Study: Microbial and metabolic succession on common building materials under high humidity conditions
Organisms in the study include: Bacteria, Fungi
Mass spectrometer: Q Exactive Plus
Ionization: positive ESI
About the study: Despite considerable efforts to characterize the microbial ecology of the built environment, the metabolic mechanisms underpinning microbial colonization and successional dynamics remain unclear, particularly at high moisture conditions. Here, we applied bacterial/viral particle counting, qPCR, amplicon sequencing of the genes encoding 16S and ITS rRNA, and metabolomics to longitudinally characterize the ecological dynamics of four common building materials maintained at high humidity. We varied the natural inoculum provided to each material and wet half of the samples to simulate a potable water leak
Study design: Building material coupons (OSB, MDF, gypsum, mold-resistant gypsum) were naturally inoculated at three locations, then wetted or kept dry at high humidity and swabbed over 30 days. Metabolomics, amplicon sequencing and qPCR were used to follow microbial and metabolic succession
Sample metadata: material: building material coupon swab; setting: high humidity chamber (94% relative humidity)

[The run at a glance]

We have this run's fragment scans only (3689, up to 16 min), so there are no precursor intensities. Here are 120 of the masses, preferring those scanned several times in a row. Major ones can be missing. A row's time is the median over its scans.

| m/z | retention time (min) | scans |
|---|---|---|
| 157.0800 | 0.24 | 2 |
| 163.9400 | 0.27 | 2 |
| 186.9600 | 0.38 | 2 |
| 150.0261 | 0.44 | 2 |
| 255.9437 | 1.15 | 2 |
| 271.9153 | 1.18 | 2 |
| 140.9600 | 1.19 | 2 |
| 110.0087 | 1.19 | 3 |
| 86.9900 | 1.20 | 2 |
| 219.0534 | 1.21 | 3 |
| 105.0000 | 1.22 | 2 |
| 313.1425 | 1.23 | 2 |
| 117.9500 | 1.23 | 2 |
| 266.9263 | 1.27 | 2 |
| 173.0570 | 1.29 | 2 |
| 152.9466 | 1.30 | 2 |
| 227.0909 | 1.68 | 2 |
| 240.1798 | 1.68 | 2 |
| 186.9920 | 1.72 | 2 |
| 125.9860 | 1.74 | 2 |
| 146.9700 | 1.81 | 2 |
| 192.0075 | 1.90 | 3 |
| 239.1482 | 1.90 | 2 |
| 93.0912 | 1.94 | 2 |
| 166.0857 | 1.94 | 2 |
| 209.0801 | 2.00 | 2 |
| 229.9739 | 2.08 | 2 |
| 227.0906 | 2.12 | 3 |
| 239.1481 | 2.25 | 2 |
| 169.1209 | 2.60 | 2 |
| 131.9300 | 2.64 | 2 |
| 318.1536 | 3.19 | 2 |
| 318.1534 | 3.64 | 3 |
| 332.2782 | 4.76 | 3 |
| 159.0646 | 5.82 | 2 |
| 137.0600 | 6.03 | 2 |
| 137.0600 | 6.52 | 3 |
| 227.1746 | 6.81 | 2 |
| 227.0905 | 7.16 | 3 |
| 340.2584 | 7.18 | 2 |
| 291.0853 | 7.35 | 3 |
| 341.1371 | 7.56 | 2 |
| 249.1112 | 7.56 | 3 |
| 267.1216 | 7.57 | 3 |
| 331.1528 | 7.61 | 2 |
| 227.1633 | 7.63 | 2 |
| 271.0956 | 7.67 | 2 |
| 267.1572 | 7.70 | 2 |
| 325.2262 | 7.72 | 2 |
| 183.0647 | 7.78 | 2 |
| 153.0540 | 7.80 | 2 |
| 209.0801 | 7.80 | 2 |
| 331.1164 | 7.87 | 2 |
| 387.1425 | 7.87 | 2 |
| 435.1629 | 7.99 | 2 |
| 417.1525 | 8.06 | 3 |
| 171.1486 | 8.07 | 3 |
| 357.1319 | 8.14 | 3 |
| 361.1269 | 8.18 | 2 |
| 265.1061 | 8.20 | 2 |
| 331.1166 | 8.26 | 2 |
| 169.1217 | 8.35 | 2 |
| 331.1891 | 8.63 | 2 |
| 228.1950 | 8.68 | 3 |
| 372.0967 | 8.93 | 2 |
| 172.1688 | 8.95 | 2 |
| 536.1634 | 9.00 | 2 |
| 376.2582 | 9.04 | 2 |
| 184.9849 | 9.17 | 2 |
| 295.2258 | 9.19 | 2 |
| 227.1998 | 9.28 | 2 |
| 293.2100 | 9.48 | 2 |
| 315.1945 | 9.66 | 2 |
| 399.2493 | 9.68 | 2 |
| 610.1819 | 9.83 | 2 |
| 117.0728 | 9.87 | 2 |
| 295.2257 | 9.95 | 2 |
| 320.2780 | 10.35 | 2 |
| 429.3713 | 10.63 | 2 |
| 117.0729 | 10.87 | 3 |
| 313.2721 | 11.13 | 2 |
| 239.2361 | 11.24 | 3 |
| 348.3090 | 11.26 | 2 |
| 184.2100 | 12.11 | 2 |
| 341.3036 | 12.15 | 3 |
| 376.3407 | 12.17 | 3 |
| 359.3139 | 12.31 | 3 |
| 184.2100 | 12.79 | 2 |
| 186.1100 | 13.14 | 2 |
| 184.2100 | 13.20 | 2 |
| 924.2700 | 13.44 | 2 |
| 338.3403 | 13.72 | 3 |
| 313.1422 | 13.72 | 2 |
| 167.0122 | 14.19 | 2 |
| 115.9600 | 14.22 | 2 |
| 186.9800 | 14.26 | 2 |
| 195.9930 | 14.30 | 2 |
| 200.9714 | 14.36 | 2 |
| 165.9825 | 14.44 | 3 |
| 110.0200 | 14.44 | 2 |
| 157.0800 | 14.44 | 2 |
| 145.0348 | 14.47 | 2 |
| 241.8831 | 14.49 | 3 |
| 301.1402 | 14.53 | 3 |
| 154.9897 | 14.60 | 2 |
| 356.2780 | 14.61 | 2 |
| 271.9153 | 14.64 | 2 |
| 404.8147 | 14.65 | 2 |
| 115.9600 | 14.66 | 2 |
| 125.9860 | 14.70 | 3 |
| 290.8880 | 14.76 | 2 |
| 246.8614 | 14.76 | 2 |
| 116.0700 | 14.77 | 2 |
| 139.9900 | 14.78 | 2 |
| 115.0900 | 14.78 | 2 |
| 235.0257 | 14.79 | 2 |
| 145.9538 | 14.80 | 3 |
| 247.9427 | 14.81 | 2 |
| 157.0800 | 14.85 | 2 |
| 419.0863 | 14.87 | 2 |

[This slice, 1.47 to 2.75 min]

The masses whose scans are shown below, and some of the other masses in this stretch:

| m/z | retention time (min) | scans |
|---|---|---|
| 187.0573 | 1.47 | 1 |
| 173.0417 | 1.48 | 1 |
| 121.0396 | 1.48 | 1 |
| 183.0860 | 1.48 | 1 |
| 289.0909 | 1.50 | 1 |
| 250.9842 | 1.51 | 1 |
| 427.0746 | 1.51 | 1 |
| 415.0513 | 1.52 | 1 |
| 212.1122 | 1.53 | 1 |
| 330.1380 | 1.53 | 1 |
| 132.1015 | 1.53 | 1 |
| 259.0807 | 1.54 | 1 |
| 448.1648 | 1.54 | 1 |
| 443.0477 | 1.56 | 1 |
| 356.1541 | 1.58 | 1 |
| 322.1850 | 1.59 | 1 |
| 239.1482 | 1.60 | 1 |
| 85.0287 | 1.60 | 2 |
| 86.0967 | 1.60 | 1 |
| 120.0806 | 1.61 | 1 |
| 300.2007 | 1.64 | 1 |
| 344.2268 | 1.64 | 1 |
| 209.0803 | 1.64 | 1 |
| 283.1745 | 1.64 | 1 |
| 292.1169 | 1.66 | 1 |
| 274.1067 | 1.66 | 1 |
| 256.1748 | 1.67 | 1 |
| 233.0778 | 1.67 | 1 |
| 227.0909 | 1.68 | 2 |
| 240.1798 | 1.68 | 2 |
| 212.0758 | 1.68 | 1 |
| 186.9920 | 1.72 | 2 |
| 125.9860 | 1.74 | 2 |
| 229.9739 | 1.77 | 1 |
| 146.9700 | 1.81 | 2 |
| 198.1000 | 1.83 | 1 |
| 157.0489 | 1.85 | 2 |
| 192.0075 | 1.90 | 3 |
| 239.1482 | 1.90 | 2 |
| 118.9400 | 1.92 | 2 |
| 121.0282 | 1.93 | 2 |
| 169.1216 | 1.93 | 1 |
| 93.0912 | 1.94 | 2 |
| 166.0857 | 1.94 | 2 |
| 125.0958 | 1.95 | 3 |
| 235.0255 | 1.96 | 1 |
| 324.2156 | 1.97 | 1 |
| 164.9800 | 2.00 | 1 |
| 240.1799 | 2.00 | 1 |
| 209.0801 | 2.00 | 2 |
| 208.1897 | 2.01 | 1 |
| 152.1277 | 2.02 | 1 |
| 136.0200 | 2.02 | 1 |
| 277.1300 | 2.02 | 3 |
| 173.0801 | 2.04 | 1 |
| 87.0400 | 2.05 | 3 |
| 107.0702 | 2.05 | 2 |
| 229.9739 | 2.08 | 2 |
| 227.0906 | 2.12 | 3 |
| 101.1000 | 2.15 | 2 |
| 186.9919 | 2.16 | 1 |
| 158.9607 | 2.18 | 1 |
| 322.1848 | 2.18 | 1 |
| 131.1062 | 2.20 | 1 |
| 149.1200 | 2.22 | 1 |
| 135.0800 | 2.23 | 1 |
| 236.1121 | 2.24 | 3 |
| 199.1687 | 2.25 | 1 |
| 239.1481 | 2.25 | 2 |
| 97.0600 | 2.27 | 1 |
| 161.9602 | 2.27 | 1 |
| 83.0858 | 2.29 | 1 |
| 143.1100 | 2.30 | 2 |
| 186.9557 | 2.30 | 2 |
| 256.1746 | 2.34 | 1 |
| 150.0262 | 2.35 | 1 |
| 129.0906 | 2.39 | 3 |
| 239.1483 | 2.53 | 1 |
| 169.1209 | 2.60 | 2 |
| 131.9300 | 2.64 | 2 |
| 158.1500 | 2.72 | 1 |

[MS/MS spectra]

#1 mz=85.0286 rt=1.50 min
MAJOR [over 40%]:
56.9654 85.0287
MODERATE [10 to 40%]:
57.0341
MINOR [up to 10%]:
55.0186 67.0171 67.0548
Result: Ion formula C4H5O2+; adduct and structure open. A better scan would help confirm this.

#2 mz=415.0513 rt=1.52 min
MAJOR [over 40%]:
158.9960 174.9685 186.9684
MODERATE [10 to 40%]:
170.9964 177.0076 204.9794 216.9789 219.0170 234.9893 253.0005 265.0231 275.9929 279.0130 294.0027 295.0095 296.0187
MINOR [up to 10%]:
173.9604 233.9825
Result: Probably not a sample metabolite as such: iron adduct ion, FeC10H21N3O11+. Estimated probability 0.75.

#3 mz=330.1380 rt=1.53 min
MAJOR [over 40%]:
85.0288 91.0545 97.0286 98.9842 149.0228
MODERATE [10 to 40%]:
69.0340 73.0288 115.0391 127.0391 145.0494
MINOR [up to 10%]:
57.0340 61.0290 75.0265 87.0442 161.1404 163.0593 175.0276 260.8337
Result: Ion formula probably C11H24NO10+. Estimated probability 0.77.
Peak formulas, by exact mass: 57.0340: C3H5O+ | 61.0290: C2H5O2+ | 69.0340: C4H5O+ | 73.0288: C3H5O2+ | 85.0288: C4H5O2+ | 87.0442: C4H7O2+ | 91.0545: C7H7+ | 97.0286: C5H5O2+ | 115.0391: C5H7O3+ | 127.0391: C6H7O3+ | 145.0494: C6H9O4+ | 149.0228: C8H5O3+ | 163.0593: C6H11O5+
Possible structures for C11H20O10 [M+NH4]+ (probability): Vicianose, OC1COC(OCC2OC(O)C(O)C(O)C2O)C(O)C1O, p=12% | beta-Gal-(1->3)-Ara, OCC1OC(OC2C(O)COC(O)C2O)C(O)C(O)C1O, p=6% | 2-O-b-Galactopyranosyl-xylose, OCC1OC(OC2C(O)OCC(O)C2O)C(O)C(O)C1O, p=5% | sambubiose, OCC1OC(O)C(OC2OCC(O)C(O)C2O)C(O)C1O, p=5% | Galactose-beta-1,4-xylose, OCC1OC(OC2COC(O)C(O)C2O)C(O)C(O)C1O, p=4% | something else, p=68%

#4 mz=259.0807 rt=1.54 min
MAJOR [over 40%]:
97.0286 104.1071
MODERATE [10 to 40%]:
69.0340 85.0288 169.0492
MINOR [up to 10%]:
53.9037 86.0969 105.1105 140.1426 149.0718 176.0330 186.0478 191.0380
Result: Ion formula C11H15O7+; adduct and structure open. A better scan would help confirm this. Estimated probability 0.93.
Peak formulas, by exact mass: 69.0340: C4H5O+ | 85.0288: C4H5O2+ | 97.0286: C5H5O2+ | 169.0492: C8H9O4+ (loss of C3H6O3)

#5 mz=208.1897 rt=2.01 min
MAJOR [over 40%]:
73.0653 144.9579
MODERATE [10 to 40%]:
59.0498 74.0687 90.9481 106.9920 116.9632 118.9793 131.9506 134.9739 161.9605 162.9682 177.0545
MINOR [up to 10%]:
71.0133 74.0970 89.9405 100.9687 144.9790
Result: Likely formula C10H22O3 ([M+NH4]+, ion C10H26NO3+). Some main peaks are unassigned, so the spectrum may be mixed.

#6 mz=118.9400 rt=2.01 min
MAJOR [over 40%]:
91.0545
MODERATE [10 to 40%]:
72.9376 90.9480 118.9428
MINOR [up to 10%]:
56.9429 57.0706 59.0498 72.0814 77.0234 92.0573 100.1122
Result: Unknown.

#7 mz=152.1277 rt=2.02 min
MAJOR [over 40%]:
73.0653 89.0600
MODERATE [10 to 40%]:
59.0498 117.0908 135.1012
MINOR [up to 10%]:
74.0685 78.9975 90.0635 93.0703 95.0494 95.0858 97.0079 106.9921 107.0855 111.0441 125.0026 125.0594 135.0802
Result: [M+NH4]+ of C6H14O3; a weak lead is 2-(2-Ethoxyethoxy)ethanol, CCOCCOCCO or something close to it. Estimated probability 0.51.
Peak formulas, by exact mass: 59.0498: C3H7O+ | 73.0653: C4H9O+ | 89.0600: C4H9O2+ | 117.0908: C6H13O2+ (loss of H2O + NH3) | 135.1012: C6H15O3+ (loss of NH3)
Possible structures for C6H14O3 [M+NH4]+ (probability): 2-(2-Ethoxyethoxy)ethanol, CCOCCOCCO, p=39% | something else, p=61%

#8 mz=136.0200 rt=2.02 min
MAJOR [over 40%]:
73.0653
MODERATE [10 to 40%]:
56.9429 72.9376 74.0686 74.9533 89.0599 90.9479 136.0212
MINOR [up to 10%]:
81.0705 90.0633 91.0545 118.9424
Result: Not annotated.

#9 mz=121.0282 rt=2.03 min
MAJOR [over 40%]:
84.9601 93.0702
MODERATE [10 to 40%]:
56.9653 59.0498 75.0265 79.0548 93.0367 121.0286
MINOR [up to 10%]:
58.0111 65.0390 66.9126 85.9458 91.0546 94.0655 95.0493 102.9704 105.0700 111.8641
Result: Ion formula probably C7H5O2+. A better scan would help confirm this. Some main peaks are unassigned, so the spectrum may be mixed.

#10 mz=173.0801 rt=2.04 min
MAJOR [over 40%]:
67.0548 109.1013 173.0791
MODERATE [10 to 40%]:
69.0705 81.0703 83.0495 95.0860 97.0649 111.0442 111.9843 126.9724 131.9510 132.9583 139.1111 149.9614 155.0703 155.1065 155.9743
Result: Ion formula C8H13O4+; adduct and structure open. A better scan would help confirm this.

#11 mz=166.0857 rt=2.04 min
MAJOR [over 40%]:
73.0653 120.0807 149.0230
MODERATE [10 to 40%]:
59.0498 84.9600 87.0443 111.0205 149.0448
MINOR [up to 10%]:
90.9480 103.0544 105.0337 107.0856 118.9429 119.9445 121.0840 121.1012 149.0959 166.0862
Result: [M+H]+ of C9H11NO2, probably Phenylalanine, NC(Cc1ccccc1)C(=O)O. Estimated probability 0.84.
Peak formulas, by exact mass: 59.0498: C3H7O+ | 73.0653: C4H9O+ (loss of C5H3NO) | 87.0443: C4H7O2+ (loss of C5H5N) | 103.0544: C8H7+ (loss of CH5NO2) | 105.0337: C7H5O+ (loss of C2H7NO) | 107.0856: C8H11+ (loss of CHNO2) | 120.0807: C8H10N+ phenylalanine immonium | 166.0862: C9H12NO2+ (precursor)
Possible structures for C9H11NO2 [M+H]+ (probability): Phenylalanine, NC(Cc1ccccc1)C(=O)O, p=84% | something else, p=16%

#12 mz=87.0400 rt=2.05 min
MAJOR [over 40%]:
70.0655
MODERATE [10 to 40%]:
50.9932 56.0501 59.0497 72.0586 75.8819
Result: Unknown.

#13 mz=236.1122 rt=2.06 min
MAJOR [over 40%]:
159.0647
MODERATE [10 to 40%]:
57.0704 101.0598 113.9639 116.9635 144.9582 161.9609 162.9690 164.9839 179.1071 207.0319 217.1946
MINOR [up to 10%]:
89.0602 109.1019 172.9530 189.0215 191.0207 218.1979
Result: Tentatively triacetin, CC(=O)OCC(COC(C)=O)OC(C)=O (C9H14O6, [M+NH4]+).

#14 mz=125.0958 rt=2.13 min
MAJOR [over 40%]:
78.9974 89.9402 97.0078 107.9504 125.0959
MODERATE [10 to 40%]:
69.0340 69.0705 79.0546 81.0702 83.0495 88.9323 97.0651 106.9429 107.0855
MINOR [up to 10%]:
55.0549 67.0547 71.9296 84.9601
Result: Ion formula C8H13O+; adduct and structure open. A better scan would help confirm this.

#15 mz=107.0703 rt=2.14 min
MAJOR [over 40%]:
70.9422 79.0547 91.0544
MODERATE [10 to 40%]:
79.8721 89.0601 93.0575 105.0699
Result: Ion formula C4H11O3+; adduct and structure open. Some main peaks are unassigned, so the spectrum may be mixed.

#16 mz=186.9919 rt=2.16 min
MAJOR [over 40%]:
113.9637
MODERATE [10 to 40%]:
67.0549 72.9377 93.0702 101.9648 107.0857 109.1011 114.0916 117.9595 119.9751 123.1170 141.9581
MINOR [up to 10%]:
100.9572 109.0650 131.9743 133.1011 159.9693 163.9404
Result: Likely inorganic or metal-containing ion. Estimated probability 0.80.

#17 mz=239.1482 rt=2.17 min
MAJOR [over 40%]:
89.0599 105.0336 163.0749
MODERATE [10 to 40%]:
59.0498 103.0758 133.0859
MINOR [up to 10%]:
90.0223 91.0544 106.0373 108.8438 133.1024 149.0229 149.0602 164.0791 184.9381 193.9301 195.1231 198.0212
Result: Tentatively pentaethylene glycol, OCCOCCOCCOCCOCCO (C10H22O6, [M+H]+). Estimated probability 0.53.
Peak formulas, by exact mass: 59.0498: C3H7O+ | 89.0599: C4H9O2+ | 103.0758: C5H11O2+ | 105.0336: C7H5O+ | 133.0859: C6H13O3+ | 195.1231: C8H19O5+ (loss of C2H4O)
Possible structures for C10H22O6 [M+H]+ (probability): pentaethylene glycol, OCCOCCOCCOCCOCCO, p=53% | something else, p=47%

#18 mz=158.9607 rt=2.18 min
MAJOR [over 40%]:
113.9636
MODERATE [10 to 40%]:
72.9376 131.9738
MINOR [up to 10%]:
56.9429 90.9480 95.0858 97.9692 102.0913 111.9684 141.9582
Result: Likely inorganic or metal-containing ion. Estimated probability 0.80.

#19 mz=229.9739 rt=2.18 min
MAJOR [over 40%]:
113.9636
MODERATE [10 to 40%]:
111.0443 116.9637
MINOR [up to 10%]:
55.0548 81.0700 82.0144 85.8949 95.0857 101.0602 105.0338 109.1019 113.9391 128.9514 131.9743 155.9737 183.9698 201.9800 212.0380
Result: Likely inorganic or metal-containing ion. A better scan would help confirm this. Estimated probability 0.78.

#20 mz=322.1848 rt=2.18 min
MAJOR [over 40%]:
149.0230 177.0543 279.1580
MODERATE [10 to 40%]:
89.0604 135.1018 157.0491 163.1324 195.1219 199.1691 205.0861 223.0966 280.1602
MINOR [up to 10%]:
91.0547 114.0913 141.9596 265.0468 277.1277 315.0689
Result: Ion formula probably C14H28NO7+. Estimated probability 0.51.
Peak formulas, by exact mass: 89.0604: C4H9O2+ | 91.0547: C7H7+ | 114.0913: C6H12NO+ | 135.1018: C6H15O3+ | 149.0230: C8H5O3+ | 157.0491: C7H9O4+ | 163.1324: C8H19O3+ | 177.0543: C10H9O3+ | 195.1219: C8H19O5+ | 199.1691: C12H23O2+ | 205.0861: C12H13O3+ | 223.0966: C12H15O4+ | 277.1277: C12H21O7+ (loss of C2H7N)

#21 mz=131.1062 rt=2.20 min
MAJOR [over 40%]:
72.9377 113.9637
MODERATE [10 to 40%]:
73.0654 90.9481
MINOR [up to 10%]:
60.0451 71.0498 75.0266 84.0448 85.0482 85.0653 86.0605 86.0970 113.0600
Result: Likely formula C7H14O2 ([M+H]+, ion C7H15O2+). Some main peaks are unassigned, so the spectrum may be mixed.

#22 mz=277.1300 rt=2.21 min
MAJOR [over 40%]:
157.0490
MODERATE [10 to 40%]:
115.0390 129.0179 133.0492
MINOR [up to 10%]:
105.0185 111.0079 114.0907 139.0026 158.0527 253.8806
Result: Small ions: 115.0390 C5H7O3+, 105.0185 C3H5O4+.

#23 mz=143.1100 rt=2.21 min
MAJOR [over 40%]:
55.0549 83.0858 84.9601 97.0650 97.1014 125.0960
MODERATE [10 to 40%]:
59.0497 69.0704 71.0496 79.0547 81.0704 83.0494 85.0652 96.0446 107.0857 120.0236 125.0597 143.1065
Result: No confident match or formula.

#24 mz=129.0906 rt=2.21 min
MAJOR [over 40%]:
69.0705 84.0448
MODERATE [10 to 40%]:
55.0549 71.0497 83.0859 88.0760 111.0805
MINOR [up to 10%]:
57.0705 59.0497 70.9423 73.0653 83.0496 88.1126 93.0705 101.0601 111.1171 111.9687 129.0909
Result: Likely formula C7H12O2 ([M+H]+, ion C7H13O2+). Estimated probability 0.90.
Peak formulas, by exact mass: 55.0549: C4H7+ (loss of C3H6O2) | 57.0705: C4H9+ (loss of C3H4O2) | 59.0497: C3H7O+ (loss of C4H6O) | 69.0705: C5H9+ (loss of C2H4O2) | 71.0497: C4H7O+ (loss of C3H6O) | 73.0653: C4H9O+ (loss of C3H4O) | 83.0496: C5H7O+ (loss of C2H6O) | 83.0859: C6H11+ (loss of CH2O2) | 93.0705: C7H9+ (loss of 2 H2O) | 101.0601: C5H9O2+ (loss of C2H4) | 111.0805: C7H11O+ (loss of H2O) | 129.0909: C7H13O2+ (precursor)

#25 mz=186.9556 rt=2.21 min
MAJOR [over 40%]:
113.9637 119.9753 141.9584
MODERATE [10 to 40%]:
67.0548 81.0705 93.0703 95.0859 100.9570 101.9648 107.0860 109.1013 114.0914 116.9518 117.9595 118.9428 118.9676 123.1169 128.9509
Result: Likely inorganic or metal-containing ion. Estimated probability 0.80.

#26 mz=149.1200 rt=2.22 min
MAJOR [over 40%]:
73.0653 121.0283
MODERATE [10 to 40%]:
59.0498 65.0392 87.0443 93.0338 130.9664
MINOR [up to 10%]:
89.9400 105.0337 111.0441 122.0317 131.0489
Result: Unknown.

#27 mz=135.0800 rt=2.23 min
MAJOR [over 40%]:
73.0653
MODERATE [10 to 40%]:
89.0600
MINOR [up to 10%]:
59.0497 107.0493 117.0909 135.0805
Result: Ion formula C9H11O+; adduct and structure open.

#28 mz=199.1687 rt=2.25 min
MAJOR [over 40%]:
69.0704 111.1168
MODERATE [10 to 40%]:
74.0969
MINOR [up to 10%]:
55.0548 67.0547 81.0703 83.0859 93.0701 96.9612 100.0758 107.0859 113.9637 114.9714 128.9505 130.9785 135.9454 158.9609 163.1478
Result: Likely formula C12H22O2 ([M+H]+, ion C12H23O2+). Estimated probability 0.90.
Peak formulas, by exact mass: 55.0548: C4H7+ | 67.0547: C5H7+ | 69.0704: C5H9+ | 83.0859: C6H11+ | 107.0859: C8H11+ | 111.1168: C8H15+ (loss of C4H8O2) | 163.1478: C12H19+ (loss of 2 H2O)

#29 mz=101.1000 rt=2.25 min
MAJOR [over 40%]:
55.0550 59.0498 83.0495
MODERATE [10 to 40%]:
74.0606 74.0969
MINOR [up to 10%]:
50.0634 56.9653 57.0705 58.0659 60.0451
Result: Unknown.

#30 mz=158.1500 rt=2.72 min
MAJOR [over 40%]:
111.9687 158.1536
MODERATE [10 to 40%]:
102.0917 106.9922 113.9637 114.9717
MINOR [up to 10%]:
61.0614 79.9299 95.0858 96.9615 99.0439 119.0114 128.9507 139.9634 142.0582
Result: Unassigned.

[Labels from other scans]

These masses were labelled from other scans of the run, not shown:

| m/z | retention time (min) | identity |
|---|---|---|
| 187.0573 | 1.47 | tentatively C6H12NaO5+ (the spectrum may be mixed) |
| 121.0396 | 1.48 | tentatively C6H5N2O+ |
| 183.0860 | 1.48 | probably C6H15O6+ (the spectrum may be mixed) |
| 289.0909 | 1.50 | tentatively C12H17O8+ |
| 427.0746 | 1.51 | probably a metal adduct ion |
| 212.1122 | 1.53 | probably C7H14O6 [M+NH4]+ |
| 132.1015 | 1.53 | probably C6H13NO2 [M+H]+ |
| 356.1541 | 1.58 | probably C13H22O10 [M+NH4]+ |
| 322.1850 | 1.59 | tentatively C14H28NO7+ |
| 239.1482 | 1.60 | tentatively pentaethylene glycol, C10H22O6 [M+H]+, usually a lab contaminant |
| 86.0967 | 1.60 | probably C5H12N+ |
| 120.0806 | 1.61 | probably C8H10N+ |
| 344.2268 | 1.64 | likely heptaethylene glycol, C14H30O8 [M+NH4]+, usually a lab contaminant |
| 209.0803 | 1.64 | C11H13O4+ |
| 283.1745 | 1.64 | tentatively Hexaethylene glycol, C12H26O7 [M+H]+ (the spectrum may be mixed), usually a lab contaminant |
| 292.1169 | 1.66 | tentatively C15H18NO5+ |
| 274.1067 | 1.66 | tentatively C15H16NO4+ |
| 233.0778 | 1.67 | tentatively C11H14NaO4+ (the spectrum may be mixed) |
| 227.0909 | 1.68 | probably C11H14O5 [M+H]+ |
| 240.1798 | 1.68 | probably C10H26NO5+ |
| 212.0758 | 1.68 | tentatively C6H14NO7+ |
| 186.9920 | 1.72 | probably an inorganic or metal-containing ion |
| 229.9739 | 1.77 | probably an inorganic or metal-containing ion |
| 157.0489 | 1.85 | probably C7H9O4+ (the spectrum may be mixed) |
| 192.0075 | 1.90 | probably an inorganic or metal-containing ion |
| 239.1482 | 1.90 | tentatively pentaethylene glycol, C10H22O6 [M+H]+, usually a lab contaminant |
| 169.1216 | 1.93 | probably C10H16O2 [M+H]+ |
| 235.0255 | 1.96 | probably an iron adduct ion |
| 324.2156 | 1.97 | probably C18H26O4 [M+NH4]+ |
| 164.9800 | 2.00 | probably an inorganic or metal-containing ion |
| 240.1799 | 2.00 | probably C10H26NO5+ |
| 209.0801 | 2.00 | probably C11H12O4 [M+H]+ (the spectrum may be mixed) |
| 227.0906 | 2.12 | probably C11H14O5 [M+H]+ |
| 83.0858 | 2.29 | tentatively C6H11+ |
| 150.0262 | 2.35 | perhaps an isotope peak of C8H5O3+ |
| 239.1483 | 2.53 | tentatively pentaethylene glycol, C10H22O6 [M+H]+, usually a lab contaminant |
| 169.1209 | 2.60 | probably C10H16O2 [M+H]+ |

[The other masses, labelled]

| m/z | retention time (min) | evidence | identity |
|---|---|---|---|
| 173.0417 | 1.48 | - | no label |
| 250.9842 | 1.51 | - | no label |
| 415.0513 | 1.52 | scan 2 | probably an iron adduct ion |
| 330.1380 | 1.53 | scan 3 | tentatively C11H24NO10+ |
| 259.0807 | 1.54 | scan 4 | probably C11H15O7+ |
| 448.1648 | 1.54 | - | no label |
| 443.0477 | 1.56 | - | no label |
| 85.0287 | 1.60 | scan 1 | probably C4H5O2+ |
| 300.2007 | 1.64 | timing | probably [M+NH4]+ of the molecule that gives 283.1745 (tentatively Hexaethylene glycol), usually a lab contaminant |
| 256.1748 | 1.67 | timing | probably [M+NH4]+ of the molecule that gives 239.1482 (tentatively pentaethylene glycol), usually a lab contaminant |
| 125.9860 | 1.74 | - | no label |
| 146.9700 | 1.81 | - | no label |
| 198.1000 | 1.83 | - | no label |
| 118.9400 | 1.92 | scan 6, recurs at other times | no label (perhaps background, or a peak's tail) |
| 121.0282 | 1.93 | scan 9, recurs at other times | tentatively C7H5O2+ (the spectrum may be mixed) (perhaps background, or a peak's tail) |
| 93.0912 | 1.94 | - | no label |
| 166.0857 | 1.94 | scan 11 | likely Phenylalanine, C9H11NO2 [M+H]+ |
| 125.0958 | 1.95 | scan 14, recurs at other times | probably C8H13O+ (perhaps background, or a peak's tail) |
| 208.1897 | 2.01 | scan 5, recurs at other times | probably C10H22O3 [M+NH4]+ (the spectrum may be mixed) (perhaps background, or a peak's tail) |
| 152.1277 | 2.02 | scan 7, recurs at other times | tentatively 2-(2-Ethoxyethoxy)ethanol or an isomer, C6H14O3 [M+NH4]+, usually a lab contaminant (perhaps background, or a peak's tail) |
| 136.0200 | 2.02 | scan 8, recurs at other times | no label (perhaps background, or a peak's tail) |
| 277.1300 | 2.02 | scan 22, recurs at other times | no label (perhaps background, or a peak's tail) |
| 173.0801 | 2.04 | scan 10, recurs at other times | probably C8H13O4+ (perhaps background, or a peak's tail) |
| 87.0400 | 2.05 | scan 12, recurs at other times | no label (perhaps background, or a peak's tail) |
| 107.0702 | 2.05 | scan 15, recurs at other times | probably C4H11O3+ (the spectrum may be mixed) (perhaps background, or a peak's tail) |
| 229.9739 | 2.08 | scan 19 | probably an inorganic or metal-containing ion |
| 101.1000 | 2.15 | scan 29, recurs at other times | no label (perhaps background, or a peak's tail) |
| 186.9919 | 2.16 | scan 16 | probably an inorganic or metal-containing ion |
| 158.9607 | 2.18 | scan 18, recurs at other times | probably an inorganic or metal-containing ion (perhaps background, or a peak's tail) |
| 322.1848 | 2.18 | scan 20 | tentatively C14H28NO7+ |
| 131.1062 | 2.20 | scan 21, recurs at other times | probably C7H14O2 [M+H]+ (the spectrum may be mixed) (perhaps background, or a peak's tail) |
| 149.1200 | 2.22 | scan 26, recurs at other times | no label (perhaps background, or a peak's tail) |
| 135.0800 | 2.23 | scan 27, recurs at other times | probably C9H11O+ (perhaps background, or a peak's tail) |
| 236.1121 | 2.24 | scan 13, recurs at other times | tentatively triacetin, C9H14O6 [M+NH4]+ (perhaps background, or a peak's tail) |
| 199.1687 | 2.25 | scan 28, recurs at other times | probably C12H22O2 [M+H]+ (perhaps background, or a peak's tail) |
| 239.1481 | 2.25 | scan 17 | tentatively pentaethylene glycol, C10H22O6 [M+H]+, usually a lab contaminant |
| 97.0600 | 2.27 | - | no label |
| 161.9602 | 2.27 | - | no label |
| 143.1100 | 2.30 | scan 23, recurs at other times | no label (perhaps background, or a peak's tail) |
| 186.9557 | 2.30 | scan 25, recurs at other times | probably an inorganic or metal-containing ion (perhaps background, or a peak's tail) |
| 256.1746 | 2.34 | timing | probably [M+NH4]+ of the molecule that gives 239.1481 (tentatively pentaethylene glycol), usually a lab contaminant |
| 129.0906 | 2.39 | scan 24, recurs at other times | probably C7H12O2 [M+H]+ (perhaps background, or a peak's tail) |
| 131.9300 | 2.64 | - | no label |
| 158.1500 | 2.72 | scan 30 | no label |

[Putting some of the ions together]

- At 1.60 min, 2 masses probably come from one molecule, tentatively pentaethylene glycol (C10H22O6), usually a lab contaminant: 239.1482 [M+H]+ and 256.1748 [M+NH4]+.
- At 1.64 min, 2 masses probably come from one molecule, tentatively Hexaethylene glycol (C12H26O7), usually a lab contaminant: 283.1745 [M+H]+ and 300.2007 [M+NH4]+.
- At 2.25 min, 2 masses probably come from one molecule, tentatively pentaethylene glycol (C10H22O6), usually a lab contaminant: 239.1481 [M+H]+ and 256.1746 [M+NH4]+.